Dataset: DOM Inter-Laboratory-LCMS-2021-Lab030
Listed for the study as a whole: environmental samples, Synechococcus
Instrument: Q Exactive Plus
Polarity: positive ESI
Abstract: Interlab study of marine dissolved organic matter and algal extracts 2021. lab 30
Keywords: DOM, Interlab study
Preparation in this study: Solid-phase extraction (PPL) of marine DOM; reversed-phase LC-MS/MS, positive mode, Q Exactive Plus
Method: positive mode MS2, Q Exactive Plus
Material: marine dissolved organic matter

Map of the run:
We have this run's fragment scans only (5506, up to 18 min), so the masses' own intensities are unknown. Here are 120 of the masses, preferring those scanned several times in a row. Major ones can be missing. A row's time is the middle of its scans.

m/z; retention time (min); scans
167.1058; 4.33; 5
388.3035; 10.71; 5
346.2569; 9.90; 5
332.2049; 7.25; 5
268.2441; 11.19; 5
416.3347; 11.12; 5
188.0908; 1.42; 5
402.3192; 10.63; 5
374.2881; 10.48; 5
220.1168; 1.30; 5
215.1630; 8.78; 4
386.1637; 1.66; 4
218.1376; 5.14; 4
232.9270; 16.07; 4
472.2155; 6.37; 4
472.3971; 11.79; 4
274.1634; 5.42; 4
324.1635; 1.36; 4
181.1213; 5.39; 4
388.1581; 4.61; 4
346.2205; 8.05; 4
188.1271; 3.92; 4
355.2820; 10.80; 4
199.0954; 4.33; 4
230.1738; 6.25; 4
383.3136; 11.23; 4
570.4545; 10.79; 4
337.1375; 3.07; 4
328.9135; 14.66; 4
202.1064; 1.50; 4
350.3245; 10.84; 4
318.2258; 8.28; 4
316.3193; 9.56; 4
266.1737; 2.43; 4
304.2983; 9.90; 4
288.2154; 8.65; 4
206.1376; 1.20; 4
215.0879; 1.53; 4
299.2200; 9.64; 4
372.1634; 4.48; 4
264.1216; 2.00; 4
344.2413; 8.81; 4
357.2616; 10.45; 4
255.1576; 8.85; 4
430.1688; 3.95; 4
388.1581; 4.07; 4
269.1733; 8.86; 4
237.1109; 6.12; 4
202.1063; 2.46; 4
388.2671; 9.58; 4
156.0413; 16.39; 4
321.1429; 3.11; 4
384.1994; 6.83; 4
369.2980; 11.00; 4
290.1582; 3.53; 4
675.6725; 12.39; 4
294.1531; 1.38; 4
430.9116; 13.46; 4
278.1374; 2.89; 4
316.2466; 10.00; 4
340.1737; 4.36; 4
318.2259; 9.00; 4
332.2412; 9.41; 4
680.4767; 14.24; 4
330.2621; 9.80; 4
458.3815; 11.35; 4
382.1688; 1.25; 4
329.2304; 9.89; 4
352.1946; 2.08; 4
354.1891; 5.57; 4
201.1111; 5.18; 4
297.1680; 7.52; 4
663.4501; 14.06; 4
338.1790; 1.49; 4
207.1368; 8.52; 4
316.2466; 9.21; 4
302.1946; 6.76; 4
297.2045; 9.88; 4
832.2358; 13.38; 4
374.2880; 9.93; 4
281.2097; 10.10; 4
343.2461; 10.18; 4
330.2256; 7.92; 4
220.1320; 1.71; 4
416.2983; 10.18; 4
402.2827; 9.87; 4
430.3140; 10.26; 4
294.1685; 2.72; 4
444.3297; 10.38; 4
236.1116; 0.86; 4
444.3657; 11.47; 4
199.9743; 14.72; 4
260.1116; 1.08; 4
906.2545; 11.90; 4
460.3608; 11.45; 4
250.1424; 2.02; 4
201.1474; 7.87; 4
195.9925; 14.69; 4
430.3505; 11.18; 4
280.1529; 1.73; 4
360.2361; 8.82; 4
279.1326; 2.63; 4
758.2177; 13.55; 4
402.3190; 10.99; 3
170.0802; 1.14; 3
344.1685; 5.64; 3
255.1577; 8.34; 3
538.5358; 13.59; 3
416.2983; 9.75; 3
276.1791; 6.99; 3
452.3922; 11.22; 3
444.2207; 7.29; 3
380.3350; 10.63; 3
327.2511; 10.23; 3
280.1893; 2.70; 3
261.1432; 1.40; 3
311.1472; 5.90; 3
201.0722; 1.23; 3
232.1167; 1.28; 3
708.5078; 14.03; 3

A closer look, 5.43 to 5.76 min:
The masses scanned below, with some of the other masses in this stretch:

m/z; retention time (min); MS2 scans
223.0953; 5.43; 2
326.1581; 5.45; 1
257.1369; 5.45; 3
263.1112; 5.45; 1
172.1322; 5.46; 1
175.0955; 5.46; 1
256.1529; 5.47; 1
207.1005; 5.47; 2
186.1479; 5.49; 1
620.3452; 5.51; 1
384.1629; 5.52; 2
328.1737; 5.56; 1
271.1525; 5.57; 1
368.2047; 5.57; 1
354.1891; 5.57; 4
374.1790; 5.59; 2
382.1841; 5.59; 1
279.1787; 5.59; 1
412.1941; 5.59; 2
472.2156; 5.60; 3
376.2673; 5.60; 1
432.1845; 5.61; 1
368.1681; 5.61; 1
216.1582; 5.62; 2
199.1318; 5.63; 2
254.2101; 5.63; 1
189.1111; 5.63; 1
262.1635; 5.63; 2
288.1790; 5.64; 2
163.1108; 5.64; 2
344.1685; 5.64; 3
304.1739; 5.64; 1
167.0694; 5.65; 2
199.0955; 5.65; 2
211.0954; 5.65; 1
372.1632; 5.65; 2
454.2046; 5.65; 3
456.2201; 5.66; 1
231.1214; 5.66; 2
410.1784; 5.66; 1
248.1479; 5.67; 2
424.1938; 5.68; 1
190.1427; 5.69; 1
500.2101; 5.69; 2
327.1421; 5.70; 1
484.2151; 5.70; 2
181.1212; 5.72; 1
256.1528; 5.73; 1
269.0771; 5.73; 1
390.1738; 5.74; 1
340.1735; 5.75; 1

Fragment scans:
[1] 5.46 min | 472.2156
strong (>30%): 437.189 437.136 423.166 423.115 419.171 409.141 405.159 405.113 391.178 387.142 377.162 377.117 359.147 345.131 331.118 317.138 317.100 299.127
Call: Composition C22H34NO10+; not identified further. This scan alone may not settle the call.

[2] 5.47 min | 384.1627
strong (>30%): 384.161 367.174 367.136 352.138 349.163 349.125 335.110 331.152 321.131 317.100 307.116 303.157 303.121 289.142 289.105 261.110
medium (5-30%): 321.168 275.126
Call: Composition C18H26NO8+; not identified further.
Peaks: 384.161 C18H26NO8+ (precursor); 367.136 C18H23O8+ (NH3 lost); 352.138 C17H22NO7+ (CH4O lost); 335.110 C17H19O7+; 321.131 C17H21O6+ (CH5NO2 lost); 317.100 C17H17O6+; 307.116 C16H19O6+ (C2H7NO2 lost); 303.121 C17H19O5+; 289.142 C17H21O4+ (CH5NO4 lost); 289.105 C16H17O5+; 275.126 C16H19O4+ (C2H7NO4 lost); 261.110 C15H17O4+ (C3H9NO4 lost)

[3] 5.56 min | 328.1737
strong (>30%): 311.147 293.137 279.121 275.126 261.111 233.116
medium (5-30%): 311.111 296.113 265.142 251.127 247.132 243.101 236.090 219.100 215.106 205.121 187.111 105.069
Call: C16H26NO6+; most likely C16H22O6 as [M+NH4]+. No structure assigned.
Peaks: 311.147 C16H23O6+ (NH3 lost); 293.137 C16H21O5+ (H2O + NH3 lost); 279.121 C15H19O5+; 275.126 C16H19O4+ (2 H2O + NH3 lost); 265.142 C15H21O4+ (CH5NO2 lost); 261.111 C15H17O4+; 251.127 C14H19O4+ (C2H7NO2 lost); 247.132 C15H19O3+; 243.101 C15H15O3+; 233.116 C14H17O3+; 219.100 C13H15O3+; 215.106 C14H15O2+; 205.121 C13H17O2+ (C3H9NO4 lost); 187.111 C13H15O+; 105.069 C8H9+

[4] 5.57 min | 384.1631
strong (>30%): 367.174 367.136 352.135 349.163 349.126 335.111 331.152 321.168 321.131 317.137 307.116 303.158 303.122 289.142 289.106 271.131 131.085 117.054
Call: C18H26NO8+; most likely C18H22O8 as [M+NH4]+. No structure assigned.
Peaks: 367.136 C18H23O8+ (NH3 lost); 349.126 C18H21O7+ (H2O + NH3 lost); 335.111 C17H19O7+; 321.131 C17H21O6+ (CH5NO2 lost); 307.116 C16H19O6+ (C2H7NO2 lost); 303.122 C17H19O5+; 289.142 C17H21O4+ (CH5NO4 lost); 289.106 C16H17O5+; 271.131 C17H19O3+; 131.085 C10H11+; 117.054 C5H9O3+

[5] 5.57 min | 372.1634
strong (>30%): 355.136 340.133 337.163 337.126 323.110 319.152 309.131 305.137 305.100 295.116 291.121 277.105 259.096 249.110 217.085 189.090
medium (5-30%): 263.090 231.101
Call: C17H26NO8+; most likely C17H22O8 as [M+NH4]+. No structure assigned.
Peaks: 355.136 C17H23O8+ (NH3 lost); 337.126 C17H21O7+ (H2O + NH3 lost); 323.110 C16H19O7+; 309.131 C16H21O6+ (CH5NO2 lost); 305.100 C16H17O6+; 295.116 C15H19O6+ (C2H7NO2 lost); 291.121 C16H19O5+; 277.105 C15H17O5+; 263.090 C14H15O5+; 259.096 C15H15O4+; 249.110 C14H17O4+ (C3H9NO4 lost); 231.101 C14H15O3+; 189.090 C12H13O2+ (C5H13NO6 lost)

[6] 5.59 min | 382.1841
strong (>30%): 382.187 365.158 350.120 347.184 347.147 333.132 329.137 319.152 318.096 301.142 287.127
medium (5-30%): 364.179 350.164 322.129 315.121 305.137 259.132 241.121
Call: C19H28NO7+; most likely C19H24O7 as [M+NH4]+. No structure assigned.
Peaks: 382.187 C19H28NO7+ (precursor); 365.158 C19H25O7+ (NH3 lost); 347.147 C19H23O6+ (H2O + NH3 lost); 333.132 C18H21O6+; 329.137 C19H21O5+ (2 H2O + NH3 lost); 319.152 C18H23O5+ (CH5NO2 lost); 315.121 C18H19O5+; 305.137 C17H21O5+ (C2H7NO2 lost); 301.142 C18H21O4+; 287.127 C17H19O4+; 259.132 C16H19O3+ (C3H9NO4 lost); 241.121 C16H17O2+

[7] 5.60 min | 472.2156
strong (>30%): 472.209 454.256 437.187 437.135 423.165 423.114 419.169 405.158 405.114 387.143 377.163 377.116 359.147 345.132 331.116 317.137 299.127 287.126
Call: No confident match or formula.

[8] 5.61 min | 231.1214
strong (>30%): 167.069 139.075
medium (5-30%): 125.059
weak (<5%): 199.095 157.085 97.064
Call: C11H19O5+; most likely C11H18O5 as [M+H]+. No structure assigned.
Peaks: 199.095 C10H15O4+ (CH4O lost); 167.069 C9H11O3+; 139.075 C8H11O2+ (C3H8O3 lost); 125.059 C7H9O2+ (C4H10O3 lost)

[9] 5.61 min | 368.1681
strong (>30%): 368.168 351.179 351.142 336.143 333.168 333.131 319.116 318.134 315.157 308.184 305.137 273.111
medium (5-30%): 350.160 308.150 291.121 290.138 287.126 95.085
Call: Composition C18H26NO7+; not identified further.
Peaks: 368.168 C18H26NO7+ (precursor); 351.142 C18H23O7+ (NH3 lost); 336.143 C17H22NO6+ (CH4O lost); 333.131 C18H21O6+ (H2O + NH3 lost); 319.116 C17H19O6+; 305.137 C17H21O5+ (CH5NO2 lost); 291.121 C16H19O5+ (C2H7NO2 lost); 287.126 C17H19O4+; 273.111 C16H17O4+; 95.085 C7H11+

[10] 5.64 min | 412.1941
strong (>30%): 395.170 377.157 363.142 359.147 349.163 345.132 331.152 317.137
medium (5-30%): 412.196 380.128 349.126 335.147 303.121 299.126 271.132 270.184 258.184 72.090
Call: Composition C20H30NO8+; not identified further.
Peaks: 412.196 C20H30NO8+ (precursor); 377.157 C20H25O7+ (H2O + NH3 lost); 363.142 C19H23O7+; 359.147 C20H23O6+ (2 H2O + NH3 lost); 349.163 C19H25O6+ (CH5NO2 lost); 349.126 C18H21O7+; 345.132 C19H21O6+; 335.147 C18H23O6+ (C2H7NO2 lost); 331.152 C19H23O5+; 317.137 C18H21O5+; 303.121 C17H19O5+; 299.126 C18H19O4+; 271.132 C17H19O3+; 270.184 C18H24NO+ (C2H6O7 lost); 258.184 C17H24NO+ (C3H6O7 lost)

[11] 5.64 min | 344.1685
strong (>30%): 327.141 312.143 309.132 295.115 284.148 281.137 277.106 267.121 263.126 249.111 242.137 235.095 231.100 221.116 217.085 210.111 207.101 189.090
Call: Composition C16H26NO7+; not identified further.
Peaks: 327.141 C16H23O7+ (NH3 lost); 312.143 C15H22NO6+ (CH4O lost); 309.132 C16H21O6+ (H2O + NH3 lost); 295.115 C15H19O6+; 284.148 C14H22NO5+ (C2H4O2 lost); 281.137 C15H21O5+ (CH5NO2 lost); 277.106 C15H17O5+; 267.121 C14H19O5+ (C2H7NO2 lost); 263.126 C15H19O4+; 249.111 C14H17O4+; 242.137 C12H20NO4+ (C4H6O3 lost); 235.095 C13H15O4+; 231.100 C14H15O3+; 221.116 C13H17O3+ (C3H9NO4 lost); 217.085 C13H13O3+; 210.111 C11H16NO3+ (C5H10O4 lost); 207.101 C12H15O3+ (C4H11NO4 lost); 189.090 C12H13O2+

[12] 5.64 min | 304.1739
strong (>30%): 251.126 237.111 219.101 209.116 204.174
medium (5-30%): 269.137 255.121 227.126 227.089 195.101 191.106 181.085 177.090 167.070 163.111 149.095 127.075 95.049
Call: Composition C14H26NO6+; not identified further.
Peaks: 269.137 C14H21O5+ (H2O + NH3 lost); 255.121 C13H19O5+; 251.126 C14H19O4+ (2 H2O + NH3 lost); 237.111 C13H17O4+; 227.126 C12H19O4+ (C2H7NO2 lost); 219.101 C13H15O3+; 209.116 C12H17O3+; 195.101 C11H15O3+; 191.106 C12H15O2+; 177.090 C11H13O2+; 167.070 C9H11O3+; 163.111 C11H15O+; 149.095 C10H13O+; 127.075 C7H11O2+ (C7H15NO4 lost); 95.049 C6H7O+

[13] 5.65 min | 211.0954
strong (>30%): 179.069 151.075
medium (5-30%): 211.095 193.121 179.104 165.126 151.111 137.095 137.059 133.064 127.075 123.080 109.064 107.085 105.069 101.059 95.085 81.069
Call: Composition C11H15O4+; not identified further.
Peaks: 211.095 C11H15O4+ (precursor); 179.069 C10H11O3+ (CH4O lost); 151.075 C9H11O2+ (C2H4O2 lost); 137.095 C9H13O+ (C2H2O3 lost); 137.059 C8H9O2+ (C3H6O2 lost); 133.064 C9H9O+ (C2H6O3 lost); 127.075 C7H11O2+ (C4H4O2 lost); 123.080 C8H11O+ (C3H4O3 lost); 109.064 C7H9O+ (C4H6O3 lost); 107.085 C8H11+ (C3H4O4 lost); 105.069 C8H9+ (C3H6O4 lost); 101.059 C5H9O2+ (C6H6O2 lost); 95.085 C7H11+ (C4H4O4 lost); 81.069 C6H9+ (C5H6O4 lost)

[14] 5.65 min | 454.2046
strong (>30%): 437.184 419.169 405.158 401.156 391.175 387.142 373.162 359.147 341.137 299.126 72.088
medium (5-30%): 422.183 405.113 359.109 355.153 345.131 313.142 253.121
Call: C22H32NO9+; most likely C22H28O9 as [M+NH4]+. No structure assigned.
Peaks: 419.169 C22H27O8+ (H2O + NH3 lost); 387.142 C21H23O7+; 373.162 C21H25O6+; 359.147 C20H23O6+; 355.153 C21H23O5+; 345.131 C19H21O6+; 341.137 C20H21O5+; 313.142 C19H21O4+

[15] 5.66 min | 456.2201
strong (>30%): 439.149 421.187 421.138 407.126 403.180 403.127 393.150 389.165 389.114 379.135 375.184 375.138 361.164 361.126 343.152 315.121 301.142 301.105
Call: Composition C22H34NO9+; not identified further. This scan alone may not settle the call. Much of the strong signal is not assigned to this ion.

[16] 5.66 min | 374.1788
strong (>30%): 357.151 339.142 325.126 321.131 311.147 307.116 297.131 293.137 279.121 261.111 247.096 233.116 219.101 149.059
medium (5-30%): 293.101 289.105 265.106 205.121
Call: C17H28NO8+; most likely C17H24O8 as [M+NH4]+. No structure assigned.
Peaks: 357.151 C17H25O8+ (NH3 lost); 339.142 C17H23O7+ (H2O + NH3 lost); 325.126 C16H21O7+; 321.131 C17H21O6+ (2 H2O + NH3 lost); 311.147 C16H23O6+ (CH5NO2 lost); 307.116 C16H19O6+; 297.131 C15H21O6+ (C2H7NO2 lost); 293.137 C16H21O5+; 293.101 C15H17O6+; 289.105 C16H17O5+; 279.121 C15H19O5+; 265.106 C14H17O5+; 261.111 C15H17O4+; 247.096 C14H15O4+; 233.116 C14H17O3+; 205.121 C13H17O2+ (C4H11NO6 lost); 149.059 C9H9O2+

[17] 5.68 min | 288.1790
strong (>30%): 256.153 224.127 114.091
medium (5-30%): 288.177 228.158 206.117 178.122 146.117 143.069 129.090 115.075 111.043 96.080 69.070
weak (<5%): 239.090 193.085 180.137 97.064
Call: C14H26NO5+; most likely C14H25NO5 as [M+H]+. No structure assigned. Class: Fatty Acyls.
Peaks: 288.177 C14H26NO5+ (precursor); 256.153 C13H22NO4+ (CH4O lost); 228.158 C12H22NO3+ (C2H4O2 lost); 224.127 C12H18NO3+; 206.117 C12H16NO2+; 178.122 C11H16NO+; 146.117 C7H16NO2+ (C7H10O3 lost); 143.069 C7H11O3+ (C7H15NO2 lost); 129.090 C7H13O2+ (C7H13NO3 lost); 115.075 C6H11O2+ (C8H15NO3 lost); 114.091 C6H12NO+ (C8H14O4 lost); 111.043 C6H7O2+ (C8H19NO3 lost); 97.064 C6H9O+ (C8H17NO4 lost); 96.080 C6H10N+ (C8H16O5 lost); 69.070 C5H9+
Ranked candidates for C14H25NO5 [M+H]+: COC(=O)CCCCCNC(=O)CCCCCC(=O)O (in silico) (0.10); COC(=O)CCCCCNC(=O)CCCCC(=O)OC (in silico) (0.05); something else (0.85)

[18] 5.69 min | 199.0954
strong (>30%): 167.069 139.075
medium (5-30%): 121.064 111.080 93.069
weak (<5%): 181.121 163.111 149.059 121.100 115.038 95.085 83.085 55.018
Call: C10H15O4+; most likely C10H14O4 as [M+H]+. No structure assigned.
Peaks: 167.069 C9H11O3+ (CH4O lost); 149.059 C9H9O2+; 139.075 C8H11O2+ (C2H4O2 lost); 121.064 C8H9O+ (C2H6O3 lost); 111.080 C7H11O+ (C3H4O3 lost); 93.069 C7H9+ (C3H6O4 lost); 83.085 C6H11+ (C4H4O4 lost); 55.018 C3H3O+ (C7H12O3 lost)

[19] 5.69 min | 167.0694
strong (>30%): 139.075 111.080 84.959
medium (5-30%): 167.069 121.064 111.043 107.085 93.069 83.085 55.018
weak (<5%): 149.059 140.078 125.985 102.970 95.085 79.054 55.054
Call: Composition C9H11O3+; not identified further.
Peaks: 167.069 C9H11O3+ (precursor); 139.075 C8H11O2+ (CO lost); 121.064 C8H9O+ (CH2O2 lost); 111.080 C7H11O+ (C2O2 lost); 111.043 C6H7O2+ (C3H4O lost); 93.069 C7H9+ (C2H2O3 lost); 83.085 C6H11+ (C3O3 lost); 55.018 C3H3O+ (C6H8O2 lost)

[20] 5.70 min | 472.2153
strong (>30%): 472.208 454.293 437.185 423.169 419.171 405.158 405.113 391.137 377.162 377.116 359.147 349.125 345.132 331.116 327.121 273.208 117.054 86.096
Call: Composition C22H34NO10+; not identified further.

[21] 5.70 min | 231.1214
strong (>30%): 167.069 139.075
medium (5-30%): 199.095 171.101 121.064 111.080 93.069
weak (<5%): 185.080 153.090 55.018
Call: C11H19O5+; most likely C11H18O5 as [M+H]+. No structure assigned.
Peaks: 199.095 C10H15O4+ (CH4O lost); 171.101 C9H15O3+ (C2H4O2 lost); 167.069 C9H11O3+; 153.090 C9H13O2+ (C2H6O3 lost); 139.075 C8H11O2+ (C3H8O3 lost); 121.064 C8H9O+; 111.080 C7H11O+ (C4H8O4 lost); 93.069 C7H9+ (C4H10O5 lost)
Ranked candidates for C11H18O5 [M+H]+: dimethyl 4-oxononanedioate, COC(=O)CCCCC(=O)CCC(=O)OC (0.18); something else (0.82)

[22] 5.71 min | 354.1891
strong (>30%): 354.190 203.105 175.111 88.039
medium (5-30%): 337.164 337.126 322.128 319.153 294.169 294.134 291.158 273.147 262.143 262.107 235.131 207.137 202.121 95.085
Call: Composition C18H28NO6+; not identified further.
Peaks: 354.190 C18H28NO6+ (precursor); 337.164 C18H25O6+ (NH3 lost); 319.153 C18H23O5+ (H2O + NH3 lost); 291.158 C17H23O4+ (CH5NO2 lost); 273.147 C17H21O3+; 262.143 C15H20NO3+ (C3H8O3 lost); 235.131 C14H19O3+ (C4H9NO3 lost); 207.137 C13H19O2+ (C5H9NO4 lost); 203.105 C13H15O2+ (C5H13NO4 lost); 202.121 C13H16NO+ (C5H12O5 lost); 175.111 C12H15O+ (C6H13NO5 lost); 95.085 C7H11+; 88.039 C3H6NO2+

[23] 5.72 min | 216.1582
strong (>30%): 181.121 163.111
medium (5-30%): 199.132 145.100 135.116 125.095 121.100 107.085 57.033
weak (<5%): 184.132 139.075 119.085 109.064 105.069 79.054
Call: C11H22NO3+; most likely C11H18O3 as [M+NH4]+. No structure assigned.
Peaks: 199.132 C11H19O3+ (NH3 lost); 181.121 C11H17O2+ (H2O + NH3 lost); 163.111 C11H15O+ (2 H2O + NH3 lost); 145.100 C11H13+; 135.116 C10H15+; 125.095 C8H13O+ (C3H9NO2 lost); 121.100 C9H13+; 107.085 C8H11+; 57.033 C3H5O+ (C8H17NO2 lost)
Ranked candidates for C11H18O3 [M+NH4]+: 5-(6-oxoheptyl)oxolan-2-one, CC(=O)CCCCCC1CCC(=O)O1 (0.30); undecane-2,5,10-trione, CC(=O)CCCCC(=O)CCC(C)=O (0.12); CC(=O)CCCCC1OC(=O)CC1C (in silico) (0.04); something else (0.54)

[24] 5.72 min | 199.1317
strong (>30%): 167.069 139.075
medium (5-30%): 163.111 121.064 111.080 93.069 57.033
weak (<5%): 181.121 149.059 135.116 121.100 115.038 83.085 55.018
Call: Comes out with scan 23, and together they fit one molecule, C11H18O3, as [M+NH4]+ there and [M+H]+ here. So this ion is probably C11H19O3+.
Peaks: 163.111 C11H15O+ (2 H2O lost); 139.075 C8H11O2+ (C3H8O lost); 121.064 C8H9O+; 111.080 C7H11O+ (C4H8O2 lost); 93.069 C7H9+ (C4H10O3 lost); 83.085 C6H11+ (C5H8O3 lost); 57.033 C3H5O+ (C8H14O2 lost); 55.018 C3H3O+ (C8H16O2 lost)

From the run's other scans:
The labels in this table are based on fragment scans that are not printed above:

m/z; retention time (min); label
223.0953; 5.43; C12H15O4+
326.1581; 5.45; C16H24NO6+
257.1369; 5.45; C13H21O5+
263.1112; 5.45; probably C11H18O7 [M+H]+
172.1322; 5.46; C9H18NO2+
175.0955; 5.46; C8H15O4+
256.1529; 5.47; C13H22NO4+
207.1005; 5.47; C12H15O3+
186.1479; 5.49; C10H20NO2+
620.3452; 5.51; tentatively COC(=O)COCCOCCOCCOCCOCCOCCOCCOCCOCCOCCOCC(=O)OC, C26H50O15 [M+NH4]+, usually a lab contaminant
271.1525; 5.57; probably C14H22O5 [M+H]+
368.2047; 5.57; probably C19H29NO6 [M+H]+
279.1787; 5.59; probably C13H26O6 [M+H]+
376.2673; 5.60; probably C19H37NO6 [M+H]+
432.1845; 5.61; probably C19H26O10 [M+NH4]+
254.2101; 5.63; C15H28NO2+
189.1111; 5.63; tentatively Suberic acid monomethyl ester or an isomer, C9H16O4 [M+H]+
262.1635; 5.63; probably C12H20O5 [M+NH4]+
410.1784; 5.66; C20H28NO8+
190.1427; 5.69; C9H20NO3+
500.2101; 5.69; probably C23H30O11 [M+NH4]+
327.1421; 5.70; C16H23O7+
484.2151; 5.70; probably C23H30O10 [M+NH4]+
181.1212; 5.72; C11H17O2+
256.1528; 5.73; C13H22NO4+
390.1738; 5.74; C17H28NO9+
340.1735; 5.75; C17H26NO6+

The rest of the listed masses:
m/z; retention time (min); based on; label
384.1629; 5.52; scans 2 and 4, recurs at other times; probably C18H22O8 [M+NH4]+ (perhaps background, or a peak's tail)
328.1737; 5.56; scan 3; probably C16H22O6 [M+NH4]+
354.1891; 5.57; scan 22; C18H28NO6+
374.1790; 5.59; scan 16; probably C17H24O8 [M+NH4]+
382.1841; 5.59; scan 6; probably C19H24O7 [M+NH4]+
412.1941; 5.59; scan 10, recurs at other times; C20H30NO8+ (perhaps background, or a peak's tail)
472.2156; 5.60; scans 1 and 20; probably C22H34NO10+
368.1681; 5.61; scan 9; C18H26NO7+
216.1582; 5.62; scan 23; probably C11H18O3 [M+NH4]+
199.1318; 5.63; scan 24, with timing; probably [M+H]+ of the molecule that gives 216.1582 (C11H18O3)
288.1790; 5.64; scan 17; probably C14H25NO5 [M+H]+
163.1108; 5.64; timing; probably [M+H-2H2O]+ of the molecule that gives 216.1582 (C11H18O3)
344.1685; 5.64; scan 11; C16H26NO7+
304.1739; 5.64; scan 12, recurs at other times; C14H26NO6+ (perhaps background, or a peak's tail)
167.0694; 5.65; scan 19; C9H11O3+
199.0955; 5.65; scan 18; probably C10H14O4 [M+H]+
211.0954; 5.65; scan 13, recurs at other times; C11H15O4+ (perhaps background, or a peak's tail)
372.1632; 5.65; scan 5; probably C17H22O8 [M+NH4]+
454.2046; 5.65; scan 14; probably C22H28O9 [M+NH4]+
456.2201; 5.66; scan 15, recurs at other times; probably C22H34NO9+ (the spectrum may be mixed) (perhaps background, or a peak's tail)
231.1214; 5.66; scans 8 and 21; probably C11H18O5 [M+H]+
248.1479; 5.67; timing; probably [M+NH4]+ of the molecule that gives 231.1214 (C11H18O5)
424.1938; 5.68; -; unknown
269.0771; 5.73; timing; probably [M+K]+ of the molecule that gives 231.1214 (C11H18O5)

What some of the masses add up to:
- At 5.62 min, 3 masses probably come from one molecule, C11H18O3: 216.1582 [M+NH4]+, 199.1318 [M+H]+ and 163.1108 [M+H-2H2O]+.
- At 5.66 min, 3 masses probably come from one molecule, C11H18O5: 231.1214 [M+H]+, 248.1479 [M+NH4]+ and 269.0771 [M+K]+.